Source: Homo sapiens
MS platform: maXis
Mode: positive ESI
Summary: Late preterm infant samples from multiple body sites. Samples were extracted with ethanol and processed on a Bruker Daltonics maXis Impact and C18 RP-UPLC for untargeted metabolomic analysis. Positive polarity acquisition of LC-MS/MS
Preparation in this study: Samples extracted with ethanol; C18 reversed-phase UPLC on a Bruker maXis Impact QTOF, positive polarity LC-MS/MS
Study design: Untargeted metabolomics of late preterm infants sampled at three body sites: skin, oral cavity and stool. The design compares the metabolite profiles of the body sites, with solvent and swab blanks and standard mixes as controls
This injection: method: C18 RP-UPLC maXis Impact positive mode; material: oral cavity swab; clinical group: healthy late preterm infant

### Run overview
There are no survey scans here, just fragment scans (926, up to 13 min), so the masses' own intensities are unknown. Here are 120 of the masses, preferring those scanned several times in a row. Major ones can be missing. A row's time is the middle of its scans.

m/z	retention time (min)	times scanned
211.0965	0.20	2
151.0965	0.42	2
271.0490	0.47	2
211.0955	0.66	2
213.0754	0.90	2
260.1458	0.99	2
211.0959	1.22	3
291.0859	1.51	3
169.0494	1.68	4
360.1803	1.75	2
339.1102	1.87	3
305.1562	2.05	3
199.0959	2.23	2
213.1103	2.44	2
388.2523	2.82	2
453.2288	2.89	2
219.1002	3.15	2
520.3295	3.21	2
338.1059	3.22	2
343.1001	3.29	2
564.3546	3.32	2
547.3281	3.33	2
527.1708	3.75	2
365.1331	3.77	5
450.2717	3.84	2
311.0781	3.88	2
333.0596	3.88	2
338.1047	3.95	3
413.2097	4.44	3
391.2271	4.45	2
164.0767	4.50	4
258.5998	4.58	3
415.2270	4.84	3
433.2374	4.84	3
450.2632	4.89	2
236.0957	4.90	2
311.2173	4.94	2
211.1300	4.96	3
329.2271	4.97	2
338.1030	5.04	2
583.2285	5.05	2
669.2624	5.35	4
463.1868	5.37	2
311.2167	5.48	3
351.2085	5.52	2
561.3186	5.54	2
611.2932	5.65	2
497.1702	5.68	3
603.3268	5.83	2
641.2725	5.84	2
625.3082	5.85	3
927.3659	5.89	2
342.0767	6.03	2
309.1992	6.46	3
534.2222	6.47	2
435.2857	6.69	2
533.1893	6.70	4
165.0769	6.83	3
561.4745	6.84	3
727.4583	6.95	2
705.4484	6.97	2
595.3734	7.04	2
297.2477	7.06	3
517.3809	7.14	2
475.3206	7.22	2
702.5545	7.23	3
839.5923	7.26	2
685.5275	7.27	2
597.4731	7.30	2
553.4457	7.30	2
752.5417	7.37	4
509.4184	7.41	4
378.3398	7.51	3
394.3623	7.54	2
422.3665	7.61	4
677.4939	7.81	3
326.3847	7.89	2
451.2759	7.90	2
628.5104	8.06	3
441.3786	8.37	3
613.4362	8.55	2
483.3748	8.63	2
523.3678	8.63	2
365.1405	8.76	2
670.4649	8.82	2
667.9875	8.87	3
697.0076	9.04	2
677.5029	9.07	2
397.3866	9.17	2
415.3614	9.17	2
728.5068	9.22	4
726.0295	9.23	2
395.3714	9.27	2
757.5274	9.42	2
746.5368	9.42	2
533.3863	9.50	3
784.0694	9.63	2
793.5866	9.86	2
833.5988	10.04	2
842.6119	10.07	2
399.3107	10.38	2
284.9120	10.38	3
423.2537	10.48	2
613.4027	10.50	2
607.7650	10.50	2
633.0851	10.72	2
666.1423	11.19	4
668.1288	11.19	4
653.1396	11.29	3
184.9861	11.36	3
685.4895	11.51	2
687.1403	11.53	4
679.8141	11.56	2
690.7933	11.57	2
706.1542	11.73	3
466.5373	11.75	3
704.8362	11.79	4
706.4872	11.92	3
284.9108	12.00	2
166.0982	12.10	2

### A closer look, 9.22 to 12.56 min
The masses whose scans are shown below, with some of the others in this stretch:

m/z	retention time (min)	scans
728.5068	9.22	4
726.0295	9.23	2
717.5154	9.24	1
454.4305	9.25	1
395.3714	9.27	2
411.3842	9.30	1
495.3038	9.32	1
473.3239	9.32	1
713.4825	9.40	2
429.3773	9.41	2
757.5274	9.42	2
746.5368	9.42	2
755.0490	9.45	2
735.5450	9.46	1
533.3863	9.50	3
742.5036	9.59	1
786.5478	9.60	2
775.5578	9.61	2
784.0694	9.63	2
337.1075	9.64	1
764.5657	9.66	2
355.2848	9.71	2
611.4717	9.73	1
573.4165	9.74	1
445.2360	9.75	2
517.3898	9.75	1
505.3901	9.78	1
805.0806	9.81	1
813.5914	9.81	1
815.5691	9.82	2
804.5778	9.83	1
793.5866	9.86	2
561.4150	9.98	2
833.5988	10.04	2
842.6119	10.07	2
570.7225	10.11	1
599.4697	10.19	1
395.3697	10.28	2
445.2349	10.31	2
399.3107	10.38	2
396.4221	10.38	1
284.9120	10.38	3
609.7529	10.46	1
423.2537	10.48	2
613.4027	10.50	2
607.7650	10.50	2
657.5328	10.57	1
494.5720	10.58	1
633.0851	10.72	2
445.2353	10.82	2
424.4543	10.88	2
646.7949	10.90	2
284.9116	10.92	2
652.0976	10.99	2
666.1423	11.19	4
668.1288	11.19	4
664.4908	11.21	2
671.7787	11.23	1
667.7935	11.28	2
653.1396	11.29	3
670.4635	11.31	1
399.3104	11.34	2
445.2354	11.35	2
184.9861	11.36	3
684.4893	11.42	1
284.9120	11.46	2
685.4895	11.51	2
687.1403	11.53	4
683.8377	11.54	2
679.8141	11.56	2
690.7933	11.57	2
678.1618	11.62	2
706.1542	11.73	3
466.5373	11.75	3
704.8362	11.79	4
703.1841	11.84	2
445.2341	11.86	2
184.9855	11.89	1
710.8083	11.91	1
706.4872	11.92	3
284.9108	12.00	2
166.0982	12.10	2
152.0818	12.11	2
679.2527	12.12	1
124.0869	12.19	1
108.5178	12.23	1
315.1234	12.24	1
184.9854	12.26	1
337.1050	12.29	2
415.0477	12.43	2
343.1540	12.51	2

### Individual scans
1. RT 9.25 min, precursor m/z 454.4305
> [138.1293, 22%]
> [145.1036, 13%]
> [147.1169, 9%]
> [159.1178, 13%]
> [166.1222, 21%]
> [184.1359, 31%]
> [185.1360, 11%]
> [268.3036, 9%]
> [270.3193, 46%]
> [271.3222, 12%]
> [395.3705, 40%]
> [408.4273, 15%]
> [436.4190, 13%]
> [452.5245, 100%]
Ion formula probably C28H56NO3+. A better scan would help confirm this. Much of the strong signal is not assigned to this ion.

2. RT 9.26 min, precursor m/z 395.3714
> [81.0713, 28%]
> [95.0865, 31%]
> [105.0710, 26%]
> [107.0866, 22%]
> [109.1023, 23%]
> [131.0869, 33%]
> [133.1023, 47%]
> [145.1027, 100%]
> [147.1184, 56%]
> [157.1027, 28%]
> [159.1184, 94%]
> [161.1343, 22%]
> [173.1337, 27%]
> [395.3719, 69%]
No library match. No confident formula. Fragments with one fitting formula: 109.1023 C8H13+, 107.0866 C8H11+, 95.0865 C7H11+, 81.0713 C6H9+.

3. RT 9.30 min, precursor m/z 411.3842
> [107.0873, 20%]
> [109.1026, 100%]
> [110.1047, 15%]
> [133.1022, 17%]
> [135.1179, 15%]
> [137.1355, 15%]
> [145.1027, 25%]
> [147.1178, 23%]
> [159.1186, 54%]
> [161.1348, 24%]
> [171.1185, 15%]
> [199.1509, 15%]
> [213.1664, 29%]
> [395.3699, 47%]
Composition C26H51O3+; not identified further. A better scan would help confirm this.

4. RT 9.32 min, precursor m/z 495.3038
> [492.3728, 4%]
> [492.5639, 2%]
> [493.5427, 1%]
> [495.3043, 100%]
Composition C29H45NaO3P+; not identified further. Another ion of the same compound would help confirm this.

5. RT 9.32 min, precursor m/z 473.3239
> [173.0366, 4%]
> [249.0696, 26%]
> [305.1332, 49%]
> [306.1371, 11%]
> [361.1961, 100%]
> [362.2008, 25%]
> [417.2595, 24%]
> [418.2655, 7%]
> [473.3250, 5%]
Ion formula probably C29H46O3P+. A better scan would help confirm this.

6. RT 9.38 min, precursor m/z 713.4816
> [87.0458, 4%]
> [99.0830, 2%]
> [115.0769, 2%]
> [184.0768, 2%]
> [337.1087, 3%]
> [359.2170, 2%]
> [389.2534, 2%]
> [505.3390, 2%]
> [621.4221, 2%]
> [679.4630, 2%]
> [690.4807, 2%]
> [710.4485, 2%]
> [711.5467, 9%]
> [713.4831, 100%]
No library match. No confident formula. Fragments with one fitting formula: 115.0769 C6H11O2+.

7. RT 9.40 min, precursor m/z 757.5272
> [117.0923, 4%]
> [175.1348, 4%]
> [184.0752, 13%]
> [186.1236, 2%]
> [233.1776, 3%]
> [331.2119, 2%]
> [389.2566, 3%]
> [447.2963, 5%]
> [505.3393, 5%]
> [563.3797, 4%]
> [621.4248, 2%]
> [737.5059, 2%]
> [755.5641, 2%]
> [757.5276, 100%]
Ion formula probably C42H75N2NaO6P+. Another ion of the same compound would help confirm this.
Fragment ions:
117.0923 = C6H13O2+
184.0752 = C12H10NO+
186.1236 = C11H17NNa+
757.5276 = C42H75N2NaO6P+ (precursor)

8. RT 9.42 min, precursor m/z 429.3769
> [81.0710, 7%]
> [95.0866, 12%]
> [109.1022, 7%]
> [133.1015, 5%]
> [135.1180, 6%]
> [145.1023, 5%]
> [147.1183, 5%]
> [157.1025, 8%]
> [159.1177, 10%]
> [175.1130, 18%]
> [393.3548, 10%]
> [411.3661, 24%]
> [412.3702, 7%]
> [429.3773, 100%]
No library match. Formula candidates: C26H53O2S+, score 0.10. Neutral losses: H2O to 411.3661, 2 H2O to 393.3548. Fragments with one fitting formula: 135.1180 C10H15+, 109.1022 C8H13+, 95.0866 C7H11+, 81.0710 C6H9+.

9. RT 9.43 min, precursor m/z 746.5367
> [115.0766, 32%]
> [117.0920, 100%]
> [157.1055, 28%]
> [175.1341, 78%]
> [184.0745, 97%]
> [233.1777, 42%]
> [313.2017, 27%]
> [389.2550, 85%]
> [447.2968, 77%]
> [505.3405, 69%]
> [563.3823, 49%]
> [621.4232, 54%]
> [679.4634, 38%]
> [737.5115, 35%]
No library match. No confident formula. Fragments with one fitting formula: 115.0766 C6H11O2+.

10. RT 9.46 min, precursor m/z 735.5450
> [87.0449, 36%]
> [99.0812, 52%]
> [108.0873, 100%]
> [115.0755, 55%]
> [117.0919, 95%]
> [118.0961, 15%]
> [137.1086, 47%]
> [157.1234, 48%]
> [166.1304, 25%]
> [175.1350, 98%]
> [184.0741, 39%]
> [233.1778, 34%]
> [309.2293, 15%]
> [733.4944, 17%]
Ion formula probably C42H76N2O6P+. A better scan would help confirm this.
Fragment ions:
87.0449 = C4H7O2+
99.0812 = C6H11O+
115.0755 = C6H11O2+
117.0919 = C6H13O2+
157.1234 = C9H17O2+

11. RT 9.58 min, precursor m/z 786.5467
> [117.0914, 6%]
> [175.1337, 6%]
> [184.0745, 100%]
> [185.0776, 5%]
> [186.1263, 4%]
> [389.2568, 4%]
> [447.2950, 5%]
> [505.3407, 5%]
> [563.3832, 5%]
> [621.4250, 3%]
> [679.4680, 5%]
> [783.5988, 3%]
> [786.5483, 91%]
Ion formula probably C44H78NNaO7P+. Another ion of the same compound would help confirm this.
Fragment ions:
117.0914 = C6H13O2+
175.1337 = C9H19O3+
447.2950 = C25H45NaO3P+

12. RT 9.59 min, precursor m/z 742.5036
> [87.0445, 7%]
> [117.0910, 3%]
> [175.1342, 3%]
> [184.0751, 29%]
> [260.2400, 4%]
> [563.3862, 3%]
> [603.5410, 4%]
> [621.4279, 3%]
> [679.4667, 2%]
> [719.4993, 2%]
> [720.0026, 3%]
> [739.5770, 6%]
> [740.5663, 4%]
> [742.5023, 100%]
A weak lead: PC 32:4;O, C40H72NO9P, [M+H]+.
Fragment ions:
87.0445 = C4H7O2+
117.0910 = C6H13O2+
184.0751 = C12H10NO+
679.4667 = C39H68O7P+ (loss of CH5NO2)
742.5023 = C40H73NO9P+ (precursor)

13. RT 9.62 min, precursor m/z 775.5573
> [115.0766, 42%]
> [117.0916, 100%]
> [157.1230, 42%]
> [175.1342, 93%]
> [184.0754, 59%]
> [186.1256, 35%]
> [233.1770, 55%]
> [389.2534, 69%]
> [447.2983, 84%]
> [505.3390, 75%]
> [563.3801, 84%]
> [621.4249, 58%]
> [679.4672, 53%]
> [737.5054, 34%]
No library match. No confident formula. Fragments with one fitting formula: 115.0766 C6H11O2+.

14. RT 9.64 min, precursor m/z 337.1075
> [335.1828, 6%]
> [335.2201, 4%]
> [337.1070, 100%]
Ion formula probably C18H18NaO5+. A better scan would help confirm this.

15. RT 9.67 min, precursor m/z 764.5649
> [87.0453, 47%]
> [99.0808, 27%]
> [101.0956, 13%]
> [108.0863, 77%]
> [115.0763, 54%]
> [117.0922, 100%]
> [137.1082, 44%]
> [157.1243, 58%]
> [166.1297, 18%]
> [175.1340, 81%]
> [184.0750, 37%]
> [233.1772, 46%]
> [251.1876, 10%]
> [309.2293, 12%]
A weak lead: PC O-36:6, C44H78NO7P, [M+H]+. A better scan would help confirm this.
Fragment ions:
87.0453 = C4H7O2+
99.0808 = C6H11O+
101.0956 = C6H13O+
115.0763 = C6H11O2+
117.0922 = C6H13O2+
175.1340 = C9H19O3+
184.0750 = C12H10NO+

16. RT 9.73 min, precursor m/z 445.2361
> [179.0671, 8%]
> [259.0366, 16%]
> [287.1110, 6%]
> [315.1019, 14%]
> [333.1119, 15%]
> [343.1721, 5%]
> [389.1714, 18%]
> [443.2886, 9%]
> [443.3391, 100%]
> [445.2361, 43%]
Ion formula probably C20H39NaO7P+. A better scan would help confirm this. Much of the strong signal is not assigned to this ion.

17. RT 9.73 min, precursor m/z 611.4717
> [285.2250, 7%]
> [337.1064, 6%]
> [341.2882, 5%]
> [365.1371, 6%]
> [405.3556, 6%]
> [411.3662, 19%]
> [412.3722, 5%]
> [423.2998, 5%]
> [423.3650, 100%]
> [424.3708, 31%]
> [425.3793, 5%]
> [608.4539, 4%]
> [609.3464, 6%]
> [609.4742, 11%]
Ion C39H63O5+, likely [M+H]+ of C39H62O5; structure open. A better scan would help confirm this.
Fragment ions:
405.3556 = C23H49O5+
423.3650 = C30H47O+ (loss of C9H16O4)
425.3793 = C30H49O+ (loss of C9H14O4)

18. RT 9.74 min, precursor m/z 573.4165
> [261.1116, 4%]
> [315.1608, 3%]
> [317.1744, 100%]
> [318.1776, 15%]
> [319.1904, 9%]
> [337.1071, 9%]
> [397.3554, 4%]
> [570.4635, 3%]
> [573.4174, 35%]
Ion C33H58NaO6+, likely [M+Na]+ of C33H58O6; structure open.
Fragment ions:
317.1744 = C17H26NaO4+
573.4174 = C33H58NaO6+ (precursor)

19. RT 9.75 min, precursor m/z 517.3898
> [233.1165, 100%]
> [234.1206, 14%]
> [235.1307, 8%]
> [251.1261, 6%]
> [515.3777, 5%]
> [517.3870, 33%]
Ion formula probably C30H54NaO5+. Another ion of the same compound would help confirm this.

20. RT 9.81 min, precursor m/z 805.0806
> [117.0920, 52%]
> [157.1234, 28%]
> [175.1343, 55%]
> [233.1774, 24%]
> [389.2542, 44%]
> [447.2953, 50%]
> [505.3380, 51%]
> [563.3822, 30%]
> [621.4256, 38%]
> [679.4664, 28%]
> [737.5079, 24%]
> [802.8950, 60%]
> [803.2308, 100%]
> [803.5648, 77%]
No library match. No confident formula. Fragments with one fitting formula: 157.1234 C9H17O2+.

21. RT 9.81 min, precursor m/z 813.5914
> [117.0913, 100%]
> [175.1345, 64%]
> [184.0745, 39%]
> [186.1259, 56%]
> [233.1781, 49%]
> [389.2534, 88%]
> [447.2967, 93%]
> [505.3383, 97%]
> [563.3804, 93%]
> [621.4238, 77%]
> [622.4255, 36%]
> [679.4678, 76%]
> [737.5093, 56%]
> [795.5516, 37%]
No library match. No confident formula.

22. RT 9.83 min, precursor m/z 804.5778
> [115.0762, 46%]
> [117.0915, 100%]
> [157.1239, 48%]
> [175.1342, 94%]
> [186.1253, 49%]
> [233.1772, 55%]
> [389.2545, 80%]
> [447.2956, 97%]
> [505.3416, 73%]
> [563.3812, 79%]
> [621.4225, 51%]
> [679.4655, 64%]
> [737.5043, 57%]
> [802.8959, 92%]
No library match. No confident formula.

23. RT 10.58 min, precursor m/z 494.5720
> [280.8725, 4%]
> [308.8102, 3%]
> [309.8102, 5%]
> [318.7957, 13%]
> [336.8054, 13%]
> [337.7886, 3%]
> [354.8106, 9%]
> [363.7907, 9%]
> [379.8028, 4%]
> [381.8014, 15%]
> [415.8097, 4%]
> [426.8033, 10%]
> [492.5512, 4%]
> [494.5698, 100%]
Reads as inorganic or metal-containing ion.

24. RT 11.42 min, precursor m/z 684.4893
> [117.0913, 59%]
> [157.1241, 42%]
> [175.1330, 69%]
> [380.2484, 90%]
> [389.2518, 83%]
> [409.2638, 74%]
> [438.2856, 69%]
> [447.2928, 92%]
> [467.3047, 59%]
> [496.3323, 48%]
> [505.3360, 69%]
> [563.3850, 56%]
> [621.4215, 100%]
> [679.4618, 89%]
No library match. No confident formula.

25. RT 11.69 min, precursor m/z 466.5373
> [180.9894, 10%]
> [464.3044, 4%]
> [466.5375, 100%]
Ion formula probably C32H68N+. A better scan would help confirm this.

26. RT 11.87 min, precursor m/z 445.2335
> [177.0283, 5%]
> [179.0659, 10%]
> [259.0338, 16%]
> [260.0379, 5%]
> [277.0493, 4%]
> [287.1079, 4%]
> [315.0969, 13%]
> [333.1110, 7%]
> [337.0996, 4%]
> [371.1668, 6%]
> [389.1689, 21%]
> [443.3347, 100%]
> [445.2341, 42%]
Ion formula probably C20H39NaO7P+.

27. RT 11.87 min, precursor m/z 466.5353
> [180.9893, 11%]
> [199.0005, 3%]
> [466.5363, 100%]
Ion formula probably C32H68N+. A better scan would help confirm this.

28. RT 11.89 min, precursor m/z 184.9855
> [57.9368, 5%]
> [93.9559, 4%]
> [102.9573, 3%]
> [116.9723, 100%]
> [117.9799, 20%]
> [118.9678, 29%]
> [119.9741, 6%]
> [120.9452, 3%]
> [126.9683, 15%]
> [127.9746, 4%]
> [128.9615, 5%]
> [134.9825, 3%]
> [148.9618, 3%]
Reads as inorganic or metal-containing ion.

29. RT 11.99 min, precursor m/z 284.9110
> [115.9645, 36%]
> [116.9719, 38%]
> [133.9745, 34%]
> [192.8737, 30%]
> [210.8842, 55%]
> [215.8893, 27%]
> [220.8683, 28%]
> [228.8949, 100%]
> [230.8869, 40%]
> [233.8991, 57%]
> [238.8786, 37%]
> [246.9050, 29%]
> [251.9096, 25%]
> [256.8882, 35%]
Reads as inorganic or metal-containing ion.

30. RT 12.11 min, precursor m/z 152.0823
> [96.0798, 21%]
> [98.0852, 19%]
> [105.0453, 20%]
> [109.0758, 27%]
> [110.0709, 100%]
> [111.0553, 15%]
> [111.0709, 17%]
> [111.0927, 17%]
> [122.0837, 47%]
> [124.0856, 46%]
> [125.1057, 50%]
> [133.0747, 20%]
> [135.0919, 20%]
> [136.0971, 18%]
Ion C7H10N3O+, likely [M+H]+ of C7H9N3O; structure open.
Fragment ions:
96.0798 = C6H10N+ (loss of CN2O)
105.0453 = C6H5N2+ (loss of CH5NO)
109.0758 = C6H9N2+ (loss of HNCO)
110.0709 = C5H8N3+ (loss of C2H2O)
111.0553 = C5H7N2O+ (loss of C2H3N)
124.0856 = C6H10N3+ (loss of CO)
Possible structures for C7H11N3O2 [M+H-H2O]+ (probability):
1-Methyl-L-histidine, Cn1cnc(CC(N)C(=O)O)c1 0.17
other 0.83

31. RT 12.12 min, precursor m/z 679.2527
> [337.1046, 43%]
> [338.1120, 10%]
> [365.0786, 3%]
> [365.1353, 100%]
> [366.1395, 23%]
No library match. Formula candidates: C40H39O10+, score 0.16.

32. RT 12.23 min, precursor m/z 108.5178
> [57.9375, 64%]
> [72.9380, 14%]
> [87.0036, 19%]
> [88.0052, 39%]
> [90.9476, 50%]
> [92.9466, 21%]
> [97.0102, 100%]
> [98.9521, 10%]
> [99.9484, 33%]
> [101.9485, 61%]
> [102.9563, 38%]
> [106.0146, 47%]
Reads as inorganic or metal-containing ion. A better scan would help confirm this.

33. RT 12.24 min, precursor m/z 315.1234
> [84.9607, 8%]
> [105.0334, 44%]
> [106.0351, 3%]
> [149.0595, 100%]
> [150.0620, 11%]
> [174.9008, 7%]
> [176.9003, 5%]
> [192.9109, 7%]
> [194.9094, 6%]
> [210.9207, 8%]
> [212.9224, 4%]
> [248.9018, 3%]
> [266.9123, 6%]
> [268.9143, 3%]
Likely Diethylene glycol dibenzoate, O=C(OCCOCCOC(=O)c1ccccc1)c1ccccc1 (C18H18O5, [M+H]+). A better scan would help confirm this.
Fragment ions:
105.0334 = C7H5O+ benzoyl
149.0595 = C9H9O2+ (loss of C9H10O3)
Possible structures for C18H18O5 [M+H]+ (probability):
Diethylene glycol dibenzoate, O=C(OCCOCCOC(=O)c1ccccc1)c1ccccc1 0.72
other 0.28

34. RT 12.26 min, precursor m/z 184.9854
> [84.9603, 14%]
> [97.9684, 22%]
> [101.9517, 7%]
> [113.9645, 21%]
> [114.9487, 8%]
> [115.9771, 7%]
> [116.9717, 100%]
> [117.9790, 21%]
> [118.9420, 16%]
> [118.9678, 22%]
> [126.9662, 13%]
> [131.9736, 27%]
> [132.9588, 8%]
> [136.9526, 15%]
Reads as inorganic or metal-containing ion. A better scan would help confirm this.

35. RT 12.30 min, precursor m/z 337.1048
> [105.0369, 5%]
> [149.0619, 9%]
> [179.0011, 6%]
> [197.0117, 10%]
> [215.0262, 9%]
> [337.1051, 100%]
Ion formula probably C18H18NaO5+. A better scan would help confirm this.

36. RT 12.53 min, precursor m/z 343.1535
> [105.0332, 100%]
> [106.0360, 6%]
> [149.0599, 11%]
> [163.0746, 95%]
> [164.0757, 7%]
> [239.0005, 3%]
[M+H]+ of C20H22O5; best candidate, uncertain: Di(propylene glycol) dibenzoate, CC(COCC(C)OC(=O)c1ccccc1)OC(=O)c1ccccc1. Class: Benzene and substituted derivatives.
Fragment ions:
105.0332 = C7H5O+
149.0599 = C9H9O2+ (loss of C11H14O3)
163.0746 = C10H11O2+ (loss of C10H12O3)
Possible structures for C20H22O5 [M+H]+ (probability):
Di(propylene glycol) dibenzoate, CC(COCC(C)OC(=O)c1ccccc1)OC(=O)c1ccccc1 0.60
2-(2-benzoyloxypropoxy)propyl benzoate, CC(COC(=O)c1ccccc1)OCC(C)OC(=O)c1ccccc1 0.11
3-(3-benzoyloxypropoxy)propyl benzoate, O=C(OCCCOCCCOC(=O)c1ccccc1)c1ccccc1 0.10
2-(1-benzoyloxypropan-2-yloxy)propyl benzoate, CC(COC(=O)c1ccccc1)OC(C)COC(=O)c1ccccc1 0.09
other 0.10

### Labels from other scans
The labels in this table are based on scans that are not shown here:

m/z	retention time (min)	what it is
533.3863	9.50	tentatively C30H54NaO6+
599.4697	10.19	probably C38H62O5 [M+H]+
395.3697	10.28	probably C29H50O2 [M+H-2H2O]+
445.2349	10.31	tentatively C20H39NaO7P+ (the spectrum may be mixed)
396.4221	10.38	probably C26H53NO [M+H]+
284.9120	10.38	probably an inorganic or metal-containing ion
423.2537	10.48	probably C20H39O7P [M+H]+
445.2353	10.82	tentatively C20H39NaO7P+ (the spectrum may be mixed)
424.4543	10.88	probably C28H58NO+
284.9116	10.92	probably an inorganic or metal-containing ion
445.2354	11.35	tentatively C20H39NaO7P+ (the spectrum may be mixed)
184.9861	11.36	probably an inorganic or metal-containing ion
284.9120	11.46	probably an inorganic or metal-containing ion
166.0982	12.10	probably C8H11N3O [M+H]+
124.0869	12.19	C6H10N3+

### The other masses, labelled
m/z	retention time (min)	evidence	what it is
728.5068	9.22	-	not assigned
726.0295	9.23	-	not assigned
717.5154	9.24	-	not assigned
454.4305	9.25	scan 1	tentatively C28H56NO3+ (the spectrum may be mixed)
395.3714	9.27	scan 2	not assigned
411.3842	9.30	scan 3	probably C26H51O3+
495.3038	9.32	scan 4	probably C29H45NaO3P+
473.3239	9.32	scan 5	tentatively C29H46O3P+
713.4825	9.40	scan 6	not assigned
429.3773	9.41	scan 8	not assigned
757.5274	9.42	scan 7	tentatively C42H75N2NaO6P+
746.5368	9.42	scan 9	not assigned
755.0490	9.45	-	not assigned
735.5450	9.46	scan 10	tentatively C42H76N2O6P+
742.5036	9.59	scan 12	tentatively PC 32:4;O, C40H72NO9P [M+H]+
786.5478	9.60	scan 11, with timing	probably [M+Na]+ of the molecule that gives 764.5657 (tentatively PC O-36:6)
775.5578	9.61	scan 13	not assigned
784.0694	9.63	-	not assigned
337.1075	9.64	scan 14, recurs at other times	tentatively C18H18NaO5+ (perhaps background, or a peak's tail)
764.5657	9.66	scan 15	tentatively PC O-36:6, C44H78NO7P [M+H]+
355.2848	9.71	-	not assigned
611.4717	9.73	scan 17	probably C39H62O5 [M+H]+
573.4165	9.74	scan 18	probably C33H58O6 [M+Na]+
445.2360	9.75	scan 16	tentatively C20H39NaO7P+ (the spectrum may be mixed)
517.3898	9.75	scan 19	tentatively C30H54NaO5+
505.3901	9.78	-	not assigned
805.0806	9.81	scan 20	not assigned
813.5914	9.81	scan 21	not assigned
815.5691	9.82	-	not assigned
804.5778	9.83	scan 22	not assigned
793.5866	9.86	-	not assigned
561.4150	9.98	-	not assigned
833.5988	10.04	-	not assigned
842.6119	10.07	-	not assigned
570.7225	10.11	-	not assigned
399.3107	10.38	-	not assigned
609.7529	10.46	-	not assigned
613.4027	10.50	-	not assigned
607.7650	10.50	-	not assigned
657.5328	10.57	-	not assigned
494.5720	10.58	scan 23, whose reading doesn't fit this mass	not assigned
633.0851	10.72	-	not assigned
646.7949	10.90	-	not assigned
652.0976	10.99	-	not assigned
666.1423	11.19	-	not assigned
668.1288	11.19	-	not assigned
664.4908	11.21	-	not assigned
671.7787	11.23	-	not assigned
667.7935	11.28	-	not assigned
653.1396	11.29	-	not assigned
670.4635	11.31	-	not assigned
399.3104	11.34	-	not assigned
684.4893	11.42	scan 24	not assigned
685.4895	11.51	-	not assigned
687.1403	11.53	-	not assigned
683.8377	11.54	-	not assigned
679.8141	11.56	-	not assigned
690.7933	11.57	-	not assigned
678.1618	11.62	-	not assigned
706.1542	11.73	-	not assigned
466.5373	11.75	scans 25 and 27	tentatively C32H68N+
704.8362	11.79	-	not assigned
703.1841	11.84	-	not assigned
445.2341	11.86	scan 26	tentatively C20H39NaO7P+
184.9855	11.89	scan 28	probably an inorganic or metal-containing ion
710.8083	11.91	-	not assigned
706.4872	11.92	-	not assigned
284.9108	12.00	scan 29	probably an inorganic or metal-containing ion
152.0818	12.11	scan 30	probably C7H9N3O [M+H]+
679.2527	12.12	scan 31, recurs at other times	not assigned (perhaps background, or a peak's tail)
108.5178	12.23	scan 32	probably an inorganic or metal-containing ion
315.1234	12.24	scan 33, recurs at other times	likely Diethylene glycol dibenzoate, C18H18O5 [M+H]+, usually a lab contaminant (perhaps background, or a peak's tail)
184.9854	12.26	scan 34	probably an inorganic or metal-containing ion
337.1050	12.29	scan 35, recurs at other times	tentatively C18H18NaO5+ (perhaps background, or a peak's tail)
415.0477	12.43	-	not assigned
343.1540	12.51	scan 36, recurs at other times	tentatively Di(propylene glycol) dibenzoate, C20H22O5 [M+H]+, usually a lab contaminant (perhaps background, or a peak's tail)

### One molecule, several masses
- At 9.66 min, 2 masses probably come from one molecule, tentatively PC O-36:6 (C44H78NO7P): 764.5657 [M+H]+ and 786.5478 [M+Na]+.